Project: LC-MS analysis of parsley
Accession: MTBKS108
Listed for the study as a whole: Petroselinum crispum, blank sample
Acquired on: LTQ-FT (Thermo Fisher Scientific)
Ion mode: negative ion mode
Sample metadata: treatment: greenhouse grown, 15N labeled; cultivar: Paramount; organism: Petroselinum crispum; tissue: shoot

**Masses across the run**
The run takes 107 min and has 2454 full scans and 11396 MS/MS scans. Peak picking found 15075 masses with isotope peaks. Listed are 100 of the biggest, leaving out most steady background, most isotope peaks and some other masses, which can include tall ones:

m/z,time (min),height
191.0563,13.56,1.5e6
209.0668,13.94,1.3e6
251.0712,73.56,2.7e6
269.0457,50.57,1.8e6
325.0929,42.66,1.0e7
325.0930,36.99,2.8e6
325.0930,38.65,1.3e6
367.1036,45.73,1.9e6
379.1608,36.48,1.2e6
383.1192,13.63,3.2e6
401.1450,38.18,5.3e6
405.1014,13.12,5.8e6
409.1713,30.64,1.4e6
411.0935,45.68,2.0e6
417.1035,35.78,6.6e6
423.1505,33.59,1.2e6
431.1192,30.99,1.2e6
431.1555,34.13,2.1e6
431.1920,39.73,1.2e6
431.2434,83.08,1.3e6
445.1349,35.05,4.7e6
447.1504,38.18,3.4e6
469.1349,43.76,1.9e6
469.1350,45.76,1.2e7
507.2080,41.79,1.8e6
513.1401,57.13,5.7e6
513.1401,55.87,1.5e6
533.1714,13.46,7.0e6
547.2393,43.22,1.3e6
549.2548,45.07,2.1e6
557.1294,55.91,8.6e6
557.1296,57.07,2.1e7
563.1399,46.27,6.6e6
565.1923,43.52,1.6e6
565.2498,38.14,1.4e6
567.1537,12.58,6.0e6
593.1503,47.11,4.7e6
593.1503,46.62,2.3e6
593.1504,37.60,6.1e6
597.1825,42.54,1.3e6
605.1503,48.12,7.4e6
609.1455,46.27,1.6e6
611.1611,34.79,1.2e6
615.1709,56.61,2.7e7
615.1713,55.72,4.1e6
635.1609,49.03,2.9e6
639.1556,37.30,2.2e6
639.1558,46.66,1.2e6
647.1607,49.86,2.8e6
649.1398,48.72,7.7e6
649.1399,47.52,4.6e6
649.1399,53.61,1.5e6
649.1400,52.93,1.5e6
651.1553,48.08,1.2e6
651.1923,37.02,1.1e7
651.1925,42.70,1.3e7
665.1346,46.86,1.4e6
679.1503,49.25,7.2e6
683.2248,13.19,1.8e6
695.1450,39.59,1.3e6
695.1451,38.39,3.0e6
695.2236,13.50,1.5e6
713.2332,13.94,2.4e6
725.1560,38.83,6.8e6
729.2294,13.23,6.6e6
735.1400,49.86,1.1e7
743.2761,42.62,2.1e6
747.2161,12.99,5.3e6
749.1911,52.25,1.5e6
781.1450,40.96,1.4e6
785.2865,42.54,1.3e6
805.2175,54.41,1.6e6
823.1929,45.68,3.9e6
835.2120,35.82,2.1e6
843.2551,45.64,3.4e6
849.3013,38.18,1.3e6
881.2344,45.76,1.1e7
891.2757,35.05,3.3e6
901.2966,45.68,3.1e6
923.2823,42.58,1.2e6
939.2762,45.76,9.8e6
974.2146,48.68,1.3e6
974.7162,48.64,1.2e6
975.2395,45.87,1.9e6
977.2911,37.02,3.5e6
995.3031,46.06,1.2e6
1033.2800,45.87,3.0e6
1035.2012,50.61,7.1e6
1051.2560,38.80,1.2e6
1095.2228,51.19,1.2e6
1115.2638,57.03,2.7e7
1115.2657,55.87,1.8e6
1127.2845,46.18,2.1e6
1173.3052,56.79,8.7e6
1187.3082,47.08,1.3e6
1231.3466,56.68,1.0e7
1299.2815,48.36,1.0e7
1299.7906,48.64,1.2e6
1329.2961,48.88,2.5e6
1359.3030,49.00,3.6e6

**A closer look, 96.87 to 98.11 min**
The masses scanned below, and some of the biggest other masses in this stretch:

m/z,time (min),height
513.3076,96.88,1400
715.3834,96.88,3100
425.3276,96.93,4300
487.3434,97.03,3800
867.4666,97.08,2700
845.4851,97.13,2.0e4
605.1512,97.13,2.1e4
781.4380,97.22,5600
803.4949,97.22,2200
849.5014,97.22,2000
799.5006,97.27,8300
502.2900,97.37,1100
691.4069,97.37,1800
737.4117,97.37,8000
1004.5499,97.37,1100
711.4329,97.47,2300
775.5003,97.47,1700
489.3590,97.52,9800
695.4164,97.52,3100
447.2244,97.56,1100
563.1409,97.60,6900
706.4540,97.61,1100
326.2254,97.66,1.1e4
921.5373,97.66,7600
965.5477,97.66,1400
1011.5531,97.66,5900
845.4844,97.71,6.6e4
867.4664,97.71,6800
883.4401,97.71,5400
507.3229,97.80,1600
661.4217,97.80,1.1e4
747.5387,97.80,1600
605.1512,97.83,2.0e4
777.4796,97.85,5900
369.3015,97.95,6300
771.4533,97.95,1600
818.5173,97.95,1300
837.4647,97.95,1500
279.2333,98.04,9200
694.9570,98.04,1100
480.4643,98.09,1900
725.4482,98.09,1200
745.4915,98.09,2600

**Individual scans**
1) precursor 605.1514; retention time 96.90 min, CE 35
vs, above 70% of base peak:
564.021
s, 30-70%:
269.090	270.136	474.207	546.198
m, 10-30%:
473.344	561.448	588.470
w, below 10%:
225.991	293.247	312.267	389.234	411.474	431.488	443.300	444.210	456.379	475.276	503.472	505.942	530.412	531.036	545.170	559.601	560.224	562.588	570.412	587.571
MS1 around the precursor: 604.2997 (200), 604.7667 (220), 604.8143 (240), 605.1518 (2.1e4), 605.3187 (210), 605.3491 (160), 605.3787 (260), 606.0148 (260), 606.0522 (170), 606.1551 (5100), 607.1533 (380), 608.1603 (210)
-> Best ion formula, uncertain: C28H29O15-. A better scan would help confirm this. Much of the strong signal is not assigned to this ion.

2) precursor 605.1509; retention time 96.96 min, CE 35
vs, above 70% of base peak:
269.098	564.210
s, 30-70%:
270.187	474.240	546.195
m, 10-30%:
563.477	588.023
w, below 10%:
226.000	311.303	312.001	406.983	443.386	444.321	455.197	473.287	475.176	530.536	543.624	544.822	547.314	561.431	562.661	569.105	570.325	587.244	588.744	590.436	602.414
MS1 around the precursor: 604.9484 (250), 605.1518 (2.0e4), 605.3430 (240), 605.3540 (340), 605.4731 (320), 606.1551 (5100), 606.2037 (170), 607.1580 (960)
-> Best ion formula, uncertain: C28H29O15-. A better scan would help confirm this. Much of the strong signal is not assigned to this ion.

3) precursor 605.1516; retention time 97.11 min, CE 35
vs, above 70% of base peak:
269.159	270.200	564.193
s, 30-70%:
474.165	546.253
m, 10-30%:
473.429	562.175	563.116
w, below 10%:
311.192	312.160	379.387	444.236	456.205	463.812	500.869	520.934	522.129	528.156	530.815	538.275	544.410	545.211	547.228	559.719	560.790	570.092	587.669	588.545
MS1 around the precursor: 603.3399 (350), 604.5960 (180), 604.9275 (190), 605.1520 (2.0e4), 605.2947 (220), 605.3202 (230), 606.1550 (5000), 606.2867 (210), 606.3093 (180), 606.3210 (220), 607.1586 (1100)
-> Best ion formula, uncertain: C28H29O15-. A better scan would help confirm this. Much of the strong signal is not assigned to this ion.

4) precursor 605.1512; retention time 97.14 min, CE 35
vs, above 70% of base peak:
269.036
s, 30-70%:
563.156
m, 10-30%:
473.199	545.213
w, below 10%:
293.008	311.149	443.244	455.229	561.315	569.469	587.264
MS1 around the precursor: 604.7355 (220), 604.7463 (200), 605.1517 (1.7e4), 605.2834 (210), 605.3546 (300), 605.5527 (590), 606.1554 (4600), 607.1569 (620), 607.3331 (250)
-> Best ion formula, uncertain: C28H29O15-. A better scan would help confirm this. Much of the strong signal is not assigned to this ion.

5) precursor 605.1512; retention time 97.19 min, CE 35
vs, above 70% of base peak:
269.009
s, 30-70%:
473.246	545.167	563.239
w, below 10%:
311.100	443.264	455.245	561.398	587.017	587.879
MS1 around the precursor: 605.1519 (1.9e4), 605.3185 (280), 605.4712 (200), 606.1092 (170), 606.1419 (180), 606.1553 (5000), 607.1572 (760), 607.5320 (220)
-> Best ion formula, uncertain: C28H29O15-. Estimated probability 0.67.
Peak formulas, by exact mass: m/z 311.100 C11H19O10-

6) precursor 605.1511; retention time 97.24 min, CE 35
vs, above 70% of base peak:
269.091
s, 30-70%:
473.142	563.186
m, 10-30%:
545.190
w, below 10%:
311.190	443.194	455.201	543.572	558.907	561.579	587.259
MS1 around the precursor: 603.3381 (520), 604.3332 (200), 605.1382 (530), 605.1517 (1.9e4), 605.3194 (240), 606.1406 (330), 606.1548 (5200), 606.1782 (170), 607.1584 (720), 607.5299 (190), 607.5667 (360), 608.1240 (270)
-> Best ion formula, uncertain: C28H29O15-. A better scan would help confirm this. Much of the strong signal is not assigned to this ion.

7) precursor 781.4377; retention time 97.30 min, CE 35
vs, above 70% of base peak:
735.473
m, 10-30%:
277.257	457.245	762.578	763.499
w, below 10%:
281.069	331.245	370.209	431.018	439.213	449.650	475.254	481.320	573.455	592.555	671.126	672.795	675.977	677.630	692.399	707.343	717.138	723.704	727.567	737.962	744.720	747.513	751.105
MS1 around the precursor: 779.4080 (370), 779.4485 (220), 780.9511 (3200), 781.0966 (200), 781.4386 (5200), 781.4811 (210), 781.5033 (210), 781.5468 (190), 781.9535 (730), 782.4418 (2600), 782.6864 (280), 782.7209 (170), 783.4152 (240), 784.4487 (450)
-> Best ion formula, uncertain: C41H65O14-. Much of the strong signal is not assigned to this ion.

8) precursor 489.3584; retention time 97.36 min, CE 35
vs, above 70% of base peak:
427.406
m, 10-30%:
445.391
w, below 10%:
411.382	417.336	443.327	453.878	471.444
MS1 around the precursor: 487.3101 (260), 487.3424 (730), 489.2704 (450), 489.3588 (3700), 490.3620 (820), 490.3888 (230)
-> Best ion formula, uncertain: C30H49O5-. A better scan would help confirm this. Much of the strong signal is not assigned to this ion.

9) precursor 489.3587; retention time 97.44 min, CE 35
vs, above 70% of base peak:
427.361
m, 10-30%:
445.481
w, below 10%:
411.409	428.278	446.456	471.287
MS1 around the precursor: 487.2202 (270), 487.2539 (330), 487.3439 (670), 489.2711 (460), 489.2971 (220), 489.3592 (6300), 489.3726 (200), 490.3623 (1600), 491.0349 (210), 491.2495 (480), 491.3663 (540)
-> Best ion formula, uncertain: C30H49O5-. A better scan would help confirm this.

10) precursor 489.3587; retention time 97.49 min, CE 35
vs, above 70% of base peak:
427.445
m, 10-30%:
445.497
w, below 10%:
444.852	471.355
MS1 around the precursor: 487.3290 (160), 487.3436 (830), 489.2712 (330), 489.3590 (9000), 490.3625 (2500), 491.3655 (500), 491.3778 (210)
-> Best ion formula, uncertain: C30H49O5-. A better scan would help confirm this. Much of the strong signal is not assigned to this ion.

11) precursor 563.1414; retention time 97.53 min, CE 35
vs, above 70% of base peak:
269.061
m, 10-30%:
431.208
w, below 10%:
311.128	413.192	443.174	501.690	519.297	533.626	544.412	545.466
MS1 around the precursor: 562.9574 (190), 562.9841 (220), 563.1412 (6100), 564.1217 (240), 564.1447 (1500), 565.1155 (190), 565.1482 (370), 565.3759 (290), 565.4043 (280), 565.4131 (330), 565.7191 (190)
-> Best ion formula, uncertain: C26H27O14-. A better scan would help confirm this. Estimated probability 0.90.
Peak formulas, by exact mass: m/z 311.128 C19H19O4-

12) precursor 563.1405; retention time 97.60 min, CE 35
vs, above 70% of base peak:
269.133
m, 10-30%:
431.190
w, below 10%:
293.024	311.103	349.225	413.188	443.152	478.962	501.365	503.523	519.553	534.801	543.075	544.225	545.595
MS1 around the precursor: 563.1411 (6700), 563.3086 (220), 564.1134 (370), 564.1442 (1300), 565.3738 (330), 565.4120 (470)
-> Best ion formula, uncertain: C26H27O14-. A better scan would help confirm this. Estimated probability 0.90.
Possible structures (probability): 0.16 Apiin, O=c1cc(-c2ccc(O)cc2)oc2cc(OC3OC(CO)C(O)C(O)C3OC3OCC(O)(CO)C3O)cc(O)c12 as [M-H]-; 0.11 6'-Malonyl-3-Glu Medicarpin (NMR), COc1ccc2c(c1)OC1c3ccc(OC4OC(COC(=O)CC(=O)O)C(O)C(O)C4O)cc3OCC21 as [M+HCOO]-; 0.73 other
Peak formulas, by exact mass: m/z 269.133 C21H17-

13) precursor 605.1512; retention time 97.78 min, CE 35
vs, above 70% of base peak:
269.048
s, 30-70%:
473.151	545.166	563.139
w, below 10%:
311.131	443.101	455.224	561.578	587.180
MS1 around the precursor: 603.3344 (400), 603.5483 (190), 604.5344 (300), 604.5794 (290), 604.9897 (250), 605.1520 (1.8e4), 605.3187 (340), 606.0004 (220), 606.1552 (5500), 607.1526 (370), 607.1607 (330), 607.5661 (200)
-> Best ion formula, uncertain: C28H29O15-.

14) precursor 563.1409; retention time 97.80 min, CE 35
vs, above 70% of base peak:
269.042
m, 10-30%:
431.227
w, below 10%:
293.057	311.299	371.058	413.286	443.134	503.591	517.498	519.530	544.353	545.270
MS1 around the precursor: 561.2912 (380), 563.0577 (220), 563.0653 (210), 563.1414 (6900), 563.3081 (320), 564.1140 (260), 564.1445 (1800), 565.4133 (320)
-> Likely formula C26H28O14 ([M-H]-, ion C26H27O14-).

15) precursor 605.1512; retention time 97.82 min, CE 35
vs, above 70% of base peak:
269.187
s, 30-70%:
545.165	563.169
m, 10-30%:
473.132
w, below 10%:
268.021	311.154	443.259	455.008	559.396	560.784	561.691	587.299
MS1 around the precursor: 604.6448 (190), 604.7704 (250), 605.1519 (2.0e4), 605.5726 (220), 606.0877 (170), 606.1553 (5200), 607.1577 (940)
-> Best ion formula, uncertain: C28H29O15-. A better scan would help confirm this. Much of the strong signal is not assigned to this ion.

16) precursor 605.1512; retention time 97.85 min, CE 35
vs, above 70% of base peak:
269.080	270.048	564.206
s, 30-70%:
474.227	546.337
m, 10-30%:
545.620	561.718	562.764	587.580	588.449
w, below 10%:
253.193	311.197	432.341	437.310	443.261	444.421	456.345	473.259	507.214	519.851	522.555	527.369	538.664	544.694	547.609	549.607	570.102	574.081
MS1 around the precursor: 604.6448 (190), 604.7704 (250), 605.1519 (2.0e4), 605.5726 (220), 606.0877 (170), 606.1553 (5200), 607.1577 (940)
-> Best ion formula, uncertain: C28H29O15-. Much of the strong signal is not assigned to this ion.

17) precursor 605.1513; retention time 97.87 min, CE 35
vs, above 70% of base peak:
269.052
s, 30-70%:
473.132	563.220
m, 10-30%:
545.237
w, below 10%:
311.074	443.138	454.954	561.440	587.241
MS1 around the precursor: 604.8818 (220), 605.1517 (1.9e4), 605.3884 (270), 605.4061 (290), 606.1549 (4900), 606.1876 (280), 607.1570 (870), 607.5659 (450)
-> Best ion formula, uncertain: C28H29O15-. A better scan would help confirm this. Estimated probability 0.70.
Peak formulas, by exact mass: m/z 269.052 C8H13O10-; m/z 473.132 C20H25O13- loss of C8H4O2

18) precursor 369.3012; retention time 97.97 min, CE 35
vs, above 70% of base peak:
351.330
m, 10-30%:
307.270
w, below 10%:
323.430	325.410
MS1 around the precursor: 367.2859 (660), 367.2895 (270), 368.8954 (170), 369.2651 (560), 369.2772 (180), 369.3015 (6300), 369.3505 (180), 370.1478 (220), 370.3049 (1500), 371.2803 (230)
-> Best ion formula, uncertain: C22H41O4-. A better scan would help confirm this. Much of the strong signal is not assigned to this ion.

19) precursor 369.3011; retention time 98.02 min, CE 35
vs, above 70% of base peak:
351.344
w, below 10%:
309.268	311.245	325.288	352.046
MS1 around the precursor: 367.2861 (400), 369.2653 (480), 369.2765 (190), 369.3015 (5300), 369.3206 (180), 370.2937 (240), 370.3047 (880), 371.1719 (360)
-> Best ion formula, uncertain: C22H41O4-. A better scan would help confirm this. Much of the strong signal is not assigned to this ion.

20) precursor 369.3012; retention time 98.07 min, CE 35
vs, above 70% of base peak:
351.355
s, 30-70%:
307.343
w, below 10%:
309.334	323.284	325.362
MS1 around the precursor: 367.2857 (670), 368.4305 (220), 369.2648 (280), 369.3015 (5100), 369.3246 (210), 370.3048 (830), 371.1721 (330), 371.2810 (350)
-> Best ion formula, uncertain: C22H41O4-. Much of the strong signal is not assigned to this ion.

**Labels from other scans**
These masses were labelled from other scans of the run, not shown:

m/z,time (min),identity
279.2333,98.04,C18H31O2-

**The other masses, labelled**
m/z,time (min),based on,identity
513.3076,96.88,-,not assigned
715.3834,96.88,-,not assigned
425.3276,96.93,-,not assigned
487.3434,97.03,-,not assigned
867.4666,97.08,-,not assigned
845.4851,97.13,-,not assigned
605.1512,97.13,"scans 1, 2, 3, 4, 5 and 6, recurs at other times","tentatively C28H29O15- (the spectrum may be mixed) (perhaps background, or a peak's tail)"
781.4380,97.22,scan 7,tentatively C41H65O14- (the spectrum may be mixed)
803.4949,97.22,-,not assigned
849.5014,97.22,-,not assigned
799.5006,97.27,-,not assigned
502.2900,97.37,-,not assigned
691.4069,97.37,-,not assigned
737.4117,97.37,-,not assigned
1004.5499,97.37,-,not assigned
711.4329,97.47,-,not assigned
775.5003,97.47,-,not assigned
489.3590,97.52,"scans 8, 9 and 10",tentatively C30H49O5- (the spectrum may be mixed)
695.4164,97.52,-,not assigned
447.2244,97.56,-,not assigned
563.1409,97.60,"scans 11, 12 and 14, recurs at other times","probably C26H28O14 [M-H]- (perhaps background, or a peak's tail)"
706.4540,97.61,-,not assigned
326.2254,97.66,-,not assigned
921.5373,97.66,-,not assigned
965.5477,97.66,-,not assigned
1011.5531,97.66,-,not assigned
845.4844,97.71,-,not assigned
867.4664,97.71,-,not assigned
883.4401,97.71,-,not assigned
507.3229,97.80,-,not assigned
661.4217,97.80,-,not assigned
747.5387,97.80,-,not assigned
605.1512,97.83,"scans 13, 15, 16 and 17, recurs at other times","tentatively C28H29O15- (perhaps background, or a peak's tail)"
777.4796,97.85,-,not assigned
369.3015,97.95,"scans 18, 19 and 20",tentatively C22H41O4- (the spectrum may be mixed)
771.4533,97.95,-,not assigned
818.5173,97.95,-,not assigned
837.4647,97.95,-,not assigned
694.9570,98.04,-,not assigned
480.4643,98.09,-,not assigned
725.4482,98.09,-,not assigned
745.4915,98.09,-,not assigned